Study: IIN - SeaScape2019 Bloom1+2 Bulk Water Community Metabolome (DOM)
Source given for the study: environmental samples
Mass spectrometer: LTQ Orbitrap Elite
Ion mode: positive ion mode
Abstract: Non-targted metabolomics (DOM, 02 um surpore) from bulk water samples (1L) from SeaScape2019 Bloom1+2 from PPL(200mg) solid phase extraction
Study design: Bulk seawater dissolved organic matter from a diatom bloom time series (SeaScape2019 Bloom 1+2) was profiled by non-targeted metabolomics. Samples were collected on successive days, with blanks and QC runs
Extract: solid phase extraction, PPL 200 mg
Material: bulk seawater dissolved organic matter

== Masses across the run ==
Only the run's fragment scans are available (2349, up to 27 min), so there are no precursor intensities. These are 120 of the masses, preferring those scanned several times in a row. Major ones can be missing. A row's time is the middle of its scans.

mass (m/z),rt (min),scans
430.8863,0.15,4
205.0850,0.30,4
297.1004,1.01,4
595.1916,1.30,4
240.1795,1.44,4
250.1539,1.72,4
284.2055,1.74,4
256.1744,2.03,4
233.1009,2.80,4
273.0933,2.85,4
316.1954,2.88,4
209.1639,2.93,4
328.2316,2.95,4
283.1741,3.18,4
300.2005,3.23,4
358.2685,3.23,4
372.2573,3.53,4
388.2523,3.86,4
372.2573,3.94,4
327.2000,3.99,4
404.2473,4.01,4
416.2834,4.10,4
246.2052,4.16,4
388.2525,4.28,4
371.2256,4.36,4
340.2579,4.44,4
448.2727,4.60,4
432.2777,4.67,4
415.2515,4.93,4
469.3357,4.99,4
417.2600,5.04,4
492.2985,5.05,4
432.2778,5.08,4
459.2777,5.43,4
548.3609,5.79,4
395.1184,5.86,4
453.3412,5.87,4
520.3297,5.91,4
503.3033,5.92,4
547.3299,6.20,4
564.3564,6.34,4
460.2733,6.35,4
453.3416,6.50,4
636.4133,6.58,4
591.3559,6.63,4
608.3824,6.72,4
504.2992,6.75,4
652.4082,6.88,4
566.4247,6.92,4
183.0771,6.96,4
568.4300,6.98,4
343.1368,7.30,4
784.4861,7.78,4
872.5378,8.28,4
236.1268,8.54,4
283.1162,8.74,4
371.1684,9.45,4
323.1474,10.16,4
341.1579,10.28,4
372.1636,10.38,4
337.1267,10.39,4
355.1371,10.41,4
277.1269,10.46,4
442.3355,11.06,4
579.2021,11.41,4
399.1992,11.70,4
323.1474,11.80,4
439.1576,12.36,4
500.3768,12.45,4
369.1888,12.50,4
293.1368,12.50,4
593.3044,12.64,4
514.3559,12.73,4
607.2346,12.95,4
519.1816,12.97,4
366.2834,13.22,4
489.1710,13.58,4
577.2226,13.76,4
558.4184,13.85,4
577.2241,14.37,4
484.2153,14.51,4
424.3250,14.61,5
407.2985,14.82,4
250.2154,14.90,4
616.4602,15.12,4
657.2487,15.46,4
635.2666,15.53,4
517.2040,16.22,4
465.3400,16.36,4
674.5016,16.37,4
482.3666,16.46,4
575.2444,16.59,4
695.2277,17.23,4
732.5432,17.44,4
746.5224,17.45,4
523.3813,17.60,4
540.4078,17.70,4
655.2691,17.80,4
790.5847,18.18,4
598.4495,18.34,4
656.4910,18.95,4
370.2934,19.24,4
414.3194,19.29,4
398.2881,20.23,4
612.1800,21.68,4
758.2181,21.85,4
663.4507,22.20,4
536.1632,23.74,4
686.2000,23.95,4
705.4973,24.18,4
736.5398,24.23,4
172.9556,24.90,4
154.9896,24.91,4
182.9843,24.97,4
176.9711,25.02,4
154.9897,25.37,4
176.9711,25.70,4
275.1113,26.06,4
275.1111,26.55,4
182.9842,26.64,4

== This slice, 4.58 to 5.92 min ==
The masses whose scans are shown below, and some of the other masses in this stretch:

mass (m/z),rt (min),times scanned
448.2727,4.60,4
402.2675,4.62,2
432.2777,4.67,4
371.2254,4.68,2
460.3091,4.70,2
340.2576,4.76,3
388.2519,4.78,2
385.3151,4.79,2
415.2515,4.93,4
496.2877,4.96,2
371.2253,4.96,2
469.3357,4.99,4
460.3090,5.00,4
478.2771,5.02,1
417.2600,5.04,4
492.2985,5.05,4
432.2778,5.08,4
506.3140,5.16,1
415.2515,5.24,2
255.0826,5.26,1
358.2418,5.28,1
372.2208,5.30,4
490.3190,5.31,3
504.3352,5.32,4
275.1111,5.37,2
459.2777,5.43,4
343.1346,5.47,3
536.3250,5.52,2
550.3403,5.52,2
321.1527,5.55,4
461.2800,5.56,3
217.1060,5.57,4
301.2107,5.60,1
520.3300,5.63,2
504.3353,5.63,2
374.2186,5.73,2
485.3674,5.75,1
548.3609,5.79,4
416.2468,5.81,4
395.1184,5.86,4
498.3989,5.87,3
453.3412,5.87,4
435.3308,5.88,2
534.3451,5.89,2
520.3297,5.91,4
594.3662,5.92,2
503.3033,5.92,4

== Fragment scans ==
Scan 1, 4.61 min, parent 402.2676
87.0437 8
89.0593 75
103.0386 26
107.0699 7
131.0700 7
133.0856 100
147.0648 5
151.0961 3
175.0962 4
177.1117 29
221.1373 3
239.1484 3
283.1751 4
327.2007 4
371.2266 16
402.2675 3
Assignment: [M+NH4]+ of C17H36O9; best candidate, uncertain: COCCOCCOCCOCCOCCOCCOCCOCCO. (p = 0.57).
Structure candidates for C17H36O9 [M+NH4]+, most likely first: COCCOCCOCCOCCOCCOCCOCCOCCO (57%); not listed (43%)
Peak assignments: m/z 402.2675 precursor; m/z 371.2266 C16H35O9+ (CH5N lost); m/z 327.2007 C14H31O8+ (C3H9NO lost); m/z 177.1117 C8H17O4+; m/z 147.0648 C6H11O4+; m/z 133.0856 C6H13O3+; m/z 131.0700 C6H11O3+; m/z 107.0699 C4H11O3+; m/z 103.0386 C4H7O3+; m/z 89.0593 C4H9O2+; m/z 87.0437 C4H7O2+

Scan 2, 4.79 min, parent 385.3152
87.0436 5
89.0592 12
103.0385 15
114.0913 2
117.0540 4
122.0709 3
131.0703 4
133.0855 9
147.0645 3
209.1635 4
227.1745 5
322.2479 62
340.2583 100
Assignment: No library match. Candidate ion formulas, none certain: C20H41N4O3+ 0.52. Top candidate: [M+H]+ of C20H40N4O3. If C20H41N4O3+: fragments: 340.2583 C18H34N3O3+, 322.2479 C18H32N3O2+, 227.1745 C12H23N2O2+, 103.0385 C4H7O3+, 87.0436 C4H7O2+. Losses from the precursor: C2H7N to 340.2583.

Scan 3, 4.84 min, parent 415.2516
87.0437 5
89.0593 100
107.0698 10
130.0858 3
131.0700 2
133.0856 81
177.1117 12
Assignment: C18H38O10, seen as [M+H]+; assigned to Nonaethylene glycol, OCCOCCOCCOCCOCCOCCOCCOCCOCCO. (p = 0.92).
Structure candidates for C18H38O10 [M+H]+, most likely first: Nonaethylene glycol, OCCOCCOCCOCCOCCOCCOCCOCCOCCO (92%); not listed (8%)
Peak assignments: m/z 177.1117 C8H17O4+ (*CCOCCOCCOCCO); m/z 133.0856 C6H13O3+ (*CCOCCOCCO); m/z 107.0698 C4H11O3+ (*OCCOCCO); m/z 89.0593 C4H9O2+ (*CCOCCO); m/z 87.0437 C4H7O2+

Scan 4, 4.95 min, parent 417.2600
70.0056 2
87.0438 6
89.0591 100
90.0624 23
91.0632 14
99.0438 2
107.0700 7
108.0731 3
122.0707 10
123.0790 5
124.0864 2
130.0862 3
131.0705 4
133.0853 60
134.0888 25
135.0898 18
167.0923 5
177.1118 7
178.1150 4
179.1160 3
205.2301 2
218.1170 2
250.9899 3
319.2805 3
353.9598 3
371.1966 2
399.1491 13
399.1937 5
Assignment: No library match. No confident formula. Small ions: 167.0923 C7H11N4O+, 133.0853 C6H13O3+, 122.0707 C6H8N3+, 107.0700 C4H11O3+, 89.0591 C4H9O2+, 87.0438 C4H7O2+. Possible markers: 133.0853 (polyethylene glycol unit), 89.0591 (polyethylene glycol unit).

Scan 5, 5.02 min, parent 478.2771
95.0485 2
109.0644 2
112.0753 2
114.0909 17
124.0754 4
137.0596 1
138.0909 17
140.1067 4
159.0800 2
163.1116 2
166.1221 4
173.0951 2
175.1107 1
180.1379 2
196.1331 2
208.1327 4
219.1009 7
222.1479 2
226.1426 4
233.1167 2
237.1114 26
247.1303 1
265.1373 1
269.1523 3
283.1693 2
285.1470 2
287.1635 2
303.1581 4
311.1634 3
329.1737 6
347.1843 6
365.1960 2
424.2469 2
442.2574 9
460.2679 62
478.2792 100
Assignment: Composition C26H40NO7+; not identified further. (p = 0.99).
Peak assignments: m/z 478.2792 precursor; m/z 460.2679 C26H38NO6+ (H2O lost); m/z 442.2574 C26H36NO5+ (2 H2O lost); m/z 347.1843 C20H27O5+ (C6H13NO2 lost); m/z 329.1737 C20H25O4+ (C6H15NO3 lost); m/z 303.1581 C18H23O4+ (C8H17NO3 lost); m/z 269.1523 C18H21O2+; m/z 237.1114 C13H17O4+; m/z 226.1426 C12H20NO3+; m/z 219.1009 C13H15O3+; m/z 208.1327 C12H18NO2+; m/z 166.1221 C10H16NO+; m/z 140.1067 C8H14NO+; m/z 138.0909 C8H12NO+; m/z 124.0754 C7H10NO+; m/z 114.0909 C6H12NO+

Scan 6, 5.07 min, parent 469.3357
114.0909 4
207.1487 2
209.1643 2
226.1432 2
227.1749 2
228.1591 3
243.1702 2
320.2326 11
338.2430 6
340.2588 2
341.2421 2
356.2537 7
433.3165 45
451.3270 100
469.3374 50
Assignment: Ion C24H45N4O5+, likely [M+H]+ of C24H44N4O5; structure open. (p = 0.91).
Structure candidates for C24H44N4O5 [M+H]+, most likely first: O=C1CCCCCNC(=O)CCCCCNC(=O)CCCC(O)CNC(=O)CCCCCN1 (in silico) (11%); O=C1CCCCCNC(=O)CCCCCNC(=O)CCC(O)CCNC(=O)CCCCCN1 (in silico) (3%); not listed (86%)
Peak assignments: m/z 469.3374 precursor; m/z 451.3270 C24H43N4O4+ (H2O lost); m/z 433.3165 C24H41N4O3+ (2 H2O lost); m/z 356.2537 C18H34N3O4+ (C6H11NO lost); m/z 338.2430 C18H32N3O3+ (C6H13NO2 lost); m/z 320.2326 C18H30N3O2+ (C6H15NO3 lost); m/z 114.0909 C6H12NO+

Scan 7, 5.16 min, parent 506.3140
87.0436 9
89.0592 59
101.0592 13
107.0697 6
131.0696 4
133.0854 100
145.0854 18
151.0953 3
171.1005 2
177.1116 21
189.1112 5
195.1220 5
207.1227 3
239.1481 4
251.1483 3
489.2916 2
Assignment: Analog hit: undecaethylene glycol | OCCOCCOCCOCCOCCOCCOCCOCCOCCOCCOCCO | [M+NH4]+ | delta -14.0157 | -CH2. Ion C21H48NO12+, neutral C21H44O12. The formula is firmer than the structure.
Peak assignments: m/z 207.1227 C9H19O5+; m/z 177.1116 C8H17O4+; m/z 133.0854 C6H13O3+; m/z 131.0696 C6H11O3+; m/z 89.0592 C4H9O2+; m/z 87.0436 C4H7O2+

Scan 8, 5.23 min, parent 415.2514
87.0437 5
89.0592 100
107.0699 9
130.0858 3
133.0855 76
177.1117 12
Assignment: C18H38O10, seen as [M+H]+; assigned to Nonaethylene glycol, OCCOCCOCCOCCOCCOCCOCCOCCOCCO. (p = 0.92).
Structure candidates for C18H38O10 [M+H]+, most likely first: Nonaethylene glycol, OCCOCCOCCOCCOCCOCCOCCOCCOCCO (92%); not listed (8%)
Peak assignments: m/z 177.1117 C8H17O4+ (*CCOCCOCCOCCO); m/z 133.0855 C6H13O3+ (*CCOCCOCCO); m/z 107.0699 C4H11O3+ (*OCCOCCO); m/z 89.0592 C4H9O2+ (*CCOCCO); m/z 87.0437 C4H7O2+

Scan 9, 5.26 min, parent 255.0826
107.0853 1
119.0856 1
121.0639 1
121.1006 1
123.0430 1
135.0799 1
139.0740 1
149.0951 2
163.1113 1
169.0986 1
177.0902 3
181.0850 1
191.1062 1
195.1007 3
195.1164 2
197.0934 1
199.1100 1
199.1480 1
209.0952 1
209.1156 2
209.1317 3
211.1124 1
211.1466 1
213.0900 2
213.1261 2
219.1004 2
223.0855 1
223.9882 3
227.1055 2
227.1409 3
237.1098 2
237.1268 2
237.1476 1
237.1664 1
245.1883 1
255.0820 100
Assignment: Reads as calcium adduct ion (CaC10H19N2OS+). (p = 0.54)

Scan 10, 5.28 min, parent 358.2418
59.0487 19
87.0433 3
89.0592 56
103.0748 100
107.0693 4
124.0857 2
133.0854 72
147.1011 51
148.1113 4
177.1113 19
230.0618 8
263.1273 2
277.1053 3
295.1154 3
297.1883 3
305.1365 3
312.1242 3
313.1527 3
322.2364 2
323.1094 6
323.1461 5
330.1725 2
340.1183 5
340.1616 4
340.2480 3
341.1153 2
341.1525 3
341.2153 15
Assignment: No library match. No confident formula. Losses from the precursor: NH3 to 341.2153. Small ions: 147.1011 C7H15O3+, 133.0854 C6H13O3+, 103.0748 C5H11O2+, 89.0592 C4H9O2+, 59.0487 C3H7O+. Possible markers: 133.0854 (polyethylene glycol unit), 89.0592 (polyethylene glycol unit).

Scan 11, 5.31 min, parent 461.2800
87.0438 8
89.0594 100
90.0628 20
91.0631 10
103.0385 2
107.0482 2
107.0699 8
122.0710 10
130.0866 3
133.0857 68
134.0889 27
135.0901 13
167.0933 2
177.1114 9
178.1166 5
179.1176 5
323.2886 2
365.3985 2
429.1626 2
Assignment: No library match. No confident formula. Small ions: 133.0857 C6H13O3+, 122.0710 C6H8N3+, 107.0699 C4H11O3+, 89.0594 C4H9O2+, 87.0438 C4H7O2+. Possible markers: 133.0857 (polyethylene glycol unit), 89.0594 (polyethylene glycol unit).

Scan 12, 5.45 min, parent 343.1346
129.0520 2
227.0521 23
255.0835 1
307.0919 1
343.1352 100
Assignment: Ion C14H24NaO8+, likely [M+Na]+ of C14H24O8; structure open. (p = 0.99).
Peak assignments: m/z 343.1352 precursor; m/z 255.0835 C10H16NaO6+ (C4H8O2 lost); m/z 227.0521 C8H12NaO6+ (C6H12O2 lost); m/z 129.0520 C4H10NaO3+

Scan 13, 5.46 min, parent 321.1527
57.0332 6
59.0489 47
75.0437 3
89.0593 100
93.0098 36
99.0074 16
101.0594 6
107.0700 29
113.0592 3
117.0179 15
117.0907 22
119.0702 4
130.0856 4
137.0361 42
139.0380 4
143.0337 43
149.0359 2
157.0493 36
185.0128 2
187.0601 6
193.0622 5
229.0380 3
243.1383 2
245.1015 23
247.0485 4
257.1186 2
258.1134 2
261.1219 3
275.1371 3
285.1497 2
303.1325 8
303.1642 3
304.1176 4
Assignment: Elutes with scan 12, and together they fit one molecule, C14H24O8, as [M+Na]+ there and [M+H]+ here. That would make the ion C14H25O8+.
Peak assignments: m/z 245.1015 C11H17O6+ (C3H8O2 lost); m/z 187.0601 C8H11O5+ (C6H14O3 lost); m/z 157.0493 C7H9O4+ (C7H16O4 lost); m/z 143.0337 C6H7O4+ (C8H18O4 lost); m/z 117.0907 C6H13O2+; m/z 117.0179 C4H5O4+; m/z 107.0700 C4H11O3+; m/z 101.0594 C5H9O2+; m/z 99.0074 C4H3O3+; m/z 89.0593 C4H9O2+; m/z 59.0489 C3H7O+; m/z 57.0332 C3H5O+

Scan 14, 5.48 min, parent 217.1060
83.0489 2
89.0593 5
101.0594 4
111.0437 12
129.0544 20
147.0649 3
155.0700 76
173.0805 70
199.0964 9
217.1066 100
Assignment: Composition C10H17O5+; not identified further. (p = 0.99).
Peak assignments: m/z 217.1066 precursor; m/z 199.0964 C10H15O4+ (H2O lost); m/z 173.0805 C8H13O4+ (C2H4O lost); m/z 155.0700 C8H11O3+ (C2H6O2 lost); m/z 129.0544 C6H9O3+ (C4H8O2 lost); m/z 111.0437 C6H7O2+ (C4H10O3 lost); m/z 101.0594 C5H9O2+ (C5H8O3 lost); m/z 89.0593 C4H9O2+ (C6H8O3 lost)

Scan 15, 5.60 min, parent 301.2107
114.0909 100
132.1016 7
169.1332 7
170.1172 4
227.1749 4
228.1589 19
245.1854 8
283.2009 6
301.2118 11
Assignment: Ion C15H29N2O4+, likely [M+H]+ of C15H28N2O4; structure open. (p = 0.97). Class: Fatty Acyls.
Structure candidates for C15H28N2O4 [M+H]+, most likely first: CCC(=O)NCCCCCC(=O)NCCCCCC(=O)O (in silico) (22%); not listed (78%)
Peak assignments: m/z 301.2118 precursor; m/z 283.2009 C15H27N2O3+ (H2O lost); m/z 245.1854 C12H25N2O3+ (C3H4O lost); m/z 228.1589 C12H22NO3+ (C3H7NO lost); m/z 227.1749 C12H23N2O2+ (C3H6O2 lost); m/z 169.1332 C9H17N2O+ (C6H12O3 lost); m/z 132.1016 C6H14NO2+ (C9H15NO2 lost); m/z 114.0909 C6H12NO+ (C9H17NO3 lost)

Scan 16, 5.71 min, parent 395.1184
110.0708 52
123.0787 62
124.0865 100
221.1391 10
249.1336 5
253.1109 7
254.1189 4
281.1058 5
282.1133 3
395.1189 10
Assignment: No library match. Candidate ion formulas, none certain: C17H23N4O3S2+ 0.39; C16H19N4O8+ 0.10. Small ions: 124.0865 C6H10N3+, 110.0708 C5H8N3+. Possible markers: 110.0708 (histidine immonium).

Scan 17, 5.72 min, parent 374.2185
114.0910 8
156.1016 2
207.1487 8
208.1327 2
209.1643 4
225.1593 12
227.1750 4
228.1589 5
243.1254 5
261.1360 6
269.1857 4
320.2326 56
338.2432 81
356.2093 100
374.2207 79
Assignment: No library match. Candidate ion formulas, none certain: C18H33ClN3O3+ 0.20. Losses from the precursor: H2O to 356.2093, HCl to 338.2432. Small ions: 114.0910 C6H12NO+.

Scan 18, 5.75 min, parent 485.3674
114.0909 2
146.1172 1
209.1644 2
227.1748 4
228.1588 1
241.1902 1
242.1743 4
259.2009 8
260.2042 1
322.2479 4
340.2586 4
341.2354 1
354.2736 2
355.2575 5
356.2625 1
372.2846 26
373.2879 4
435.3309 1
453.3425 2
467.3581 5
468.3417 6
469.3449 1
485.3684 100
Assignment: Ion C25H49N4O5+, likely [M+H]+ of C25H48N4O5; structure open. (p = 0.99).
Structure candidates for C25H48N4O5 [M+H]+, most likely first: COC(=O)CCCCCNC(=O)CCCCCNC(=O)CCCCCNC(=O)CCCCCN (in silico) (21%); not listed (79%)
Peak assignments: m/z 485.3684 precursor; m/z 468.3417 C25H46N3O5+ (NH3 lost); m/z 467.3581 C25H47N4O4+ (H2O lost); m/z 453.3425 C24H45N4O4+ (CH4O lost); m/z 372.2846 C19H38N3O4+ (C6H11NO lost); m/z 355.2575 C19H35N2O4+ (C6H14N2O lost); m/z 354.2736 C19H36N3O3+ (C6H13NO2 lost); m/z 340.2586 C18H34N3O3+ (C7H15NO2 lost); m/z 322.2479 C18H32N3O2+ (C7H17NO3 lost); m/z 259.2009 C13H27N2O3+; m/z 242.1743 C13H24NO3+; m/z 241.1902 C13H25N2O2+; m/z 227.1748 C12H23N2O2+; m/z 209.1644 C12H21N2O+; m/z 114.0909 C6H12NO+

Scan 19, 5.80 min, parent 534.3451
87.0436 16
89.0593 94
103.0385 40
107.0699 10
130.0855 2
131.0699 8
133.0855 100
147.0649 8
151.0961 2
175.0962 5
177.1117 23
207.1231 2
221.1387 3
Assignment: Ion C23H52NO12+, likely [M+NH4]+ of C23H48O12; structure open. (p = 0.93).
Structure candidates for C23H48O12 [M+NH4]+, most likely first: COCCOCCOCCOCCOCCOCCOCCOCCOCCOCCOCCO (43%); CC(O)COCCOCCOCCOCCOCCOCCOCCOCCOCCOCCO (4%); not listed (53%)
Peak assignments: m/z 177.1117 C8H17O4+; m/z 175.0962 C8H15O4+; m/z 147.0649 C6H11O4+; m/z 133.0855 C6H13O3+; m/z 131.0699 C6H11O3+; m/z 107.0699 C4H11O3+; m/z 103.0385 C4H7O3+; m/z 89.0593 C4H9O2+; m/z 87.0436 C4H7O2+

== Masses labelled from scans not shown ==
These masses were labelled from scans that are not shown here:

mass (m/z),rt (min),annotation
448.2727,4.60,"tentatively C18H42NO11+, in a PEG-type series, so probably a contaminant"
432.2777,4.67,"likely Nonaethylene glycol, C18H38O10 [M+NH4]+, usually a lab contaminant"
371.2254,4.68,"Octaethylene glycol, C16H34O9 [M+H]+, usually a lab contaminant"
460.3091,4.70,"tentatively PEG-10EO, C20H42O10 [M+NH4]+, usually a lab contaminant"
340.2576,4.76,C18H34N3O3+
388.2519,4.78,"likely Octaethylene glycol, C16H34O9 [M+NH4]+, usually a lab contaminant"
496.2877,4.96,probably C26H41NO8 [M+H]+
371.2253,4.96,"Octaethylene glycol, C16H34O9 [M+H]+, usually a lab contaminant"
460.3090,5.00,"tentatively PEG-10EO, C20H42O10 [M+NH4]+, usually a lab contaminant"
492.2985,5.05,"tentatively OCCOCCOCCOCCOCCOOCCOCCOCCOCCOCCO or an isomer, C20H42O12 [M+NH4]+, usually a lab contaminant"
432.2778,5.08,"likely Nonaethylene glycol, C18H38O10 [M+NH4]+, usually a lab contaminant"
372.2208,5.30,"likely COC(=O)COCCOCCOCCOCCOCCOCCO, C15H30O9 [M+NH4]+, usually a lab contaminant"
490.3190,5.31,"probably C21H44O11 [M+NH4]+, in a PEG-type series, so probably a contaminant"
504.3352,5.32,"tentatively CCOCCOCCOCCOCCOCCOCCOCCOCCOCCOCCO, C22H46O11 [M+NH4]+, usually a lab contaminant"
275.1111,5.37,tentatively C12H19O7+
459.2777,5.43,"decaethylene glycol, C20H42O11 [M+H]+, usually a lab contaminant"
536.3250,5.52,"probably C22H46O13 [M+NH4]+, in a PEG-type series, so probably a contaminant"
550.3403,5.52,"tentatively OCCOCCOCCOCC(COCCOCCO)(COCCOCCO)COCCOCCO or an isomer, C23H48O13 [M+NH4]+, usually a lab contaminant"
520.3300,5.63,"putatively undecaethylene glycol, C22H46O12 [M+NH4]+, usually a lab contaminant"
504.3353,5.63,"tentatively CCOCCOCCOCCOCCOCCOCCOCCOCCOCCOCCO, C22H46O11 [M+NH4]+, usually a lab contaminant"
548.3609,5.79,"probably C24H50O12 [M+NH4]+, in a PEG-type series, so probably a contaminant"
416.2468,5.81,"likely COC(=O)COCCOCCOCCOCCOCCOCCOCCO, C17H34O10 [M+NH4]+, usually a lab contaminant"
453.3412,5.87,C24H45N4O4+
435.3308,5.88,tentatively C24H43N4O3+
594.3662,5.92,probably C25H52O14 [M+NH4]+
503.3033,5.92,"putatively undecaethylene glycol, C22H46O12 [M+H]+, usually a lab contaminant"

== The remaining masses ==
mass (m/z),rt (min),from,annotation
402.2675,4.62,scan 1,"tentatively COCCOCCOCCOCCOCCOCCOCCOCCO, C17H36O9 [M+NH4]+, usually a lab contaminant"
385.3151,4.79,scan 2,unknown
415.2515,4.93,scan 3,"Nonaethylene glycol, C18H38O10 [M+H]+, usually a lab contaminant"
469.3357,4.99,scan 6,probably C24H44N4O5 [M+H]+
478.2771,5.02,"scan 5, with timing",probably [M+H-H2O]+ of the molecule that gives 496.2877 (C26H41NO8)
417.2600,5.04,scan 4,unknown
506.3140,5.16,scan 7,probably C21H44O12 [M+NH4]+
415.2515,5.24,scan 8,"Nonaethylene glycol, C18H38O10 [M+H]+, usually a lab contaminant"
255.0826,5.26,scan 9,probably a calcium adduct ion
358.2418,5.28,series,"probably an ethoxylated polymer, in a series 44.026 Da apart in neutral mass"
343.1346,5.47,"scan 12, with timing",probably [M+Na]+ of the molecule that gives 321.1527 (C14H24O8)
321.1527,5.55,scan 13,probably C14H24O8 [M+H]+
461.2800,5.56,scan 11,unknown
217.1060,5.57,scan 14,C10H17O5+
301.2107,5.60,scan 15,probably C15H28N2O4 [M+H]+
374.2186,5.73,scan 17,unknown
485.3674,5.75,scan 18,probably C25H48N4O5 [M+H]+
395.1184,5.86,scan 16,unknown
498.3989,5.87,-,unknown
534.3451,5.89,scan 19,"probably C23H48O12 [M+NH4]+, in a PEG-type series, so probably a contaminant"
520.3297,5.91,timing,"probably [M+NH4]+ of the molecule that gives 503.3033 (putatively undecaethylene glycol), usually a lab contaminant"

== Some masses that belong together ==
- At 4.96 min, 2 masses probably come from one molecule, C26H41NO8: 496.2877 [M+H]+ and 478.2771 [M+H-H2O]+.
- At 5.55 min, 2 masses probably come from one molecule, C14H24O8: 321.1527 [M+H]+ and 343.1346 [M+Na]+.
- At 5.92 min, 2 masses probably come from one molecule, putatively undecaethylene glycol (C22H46O12), usually a lab contaminant: 503.3033 [M+H]+ and 520.3297 [M+NH4]+.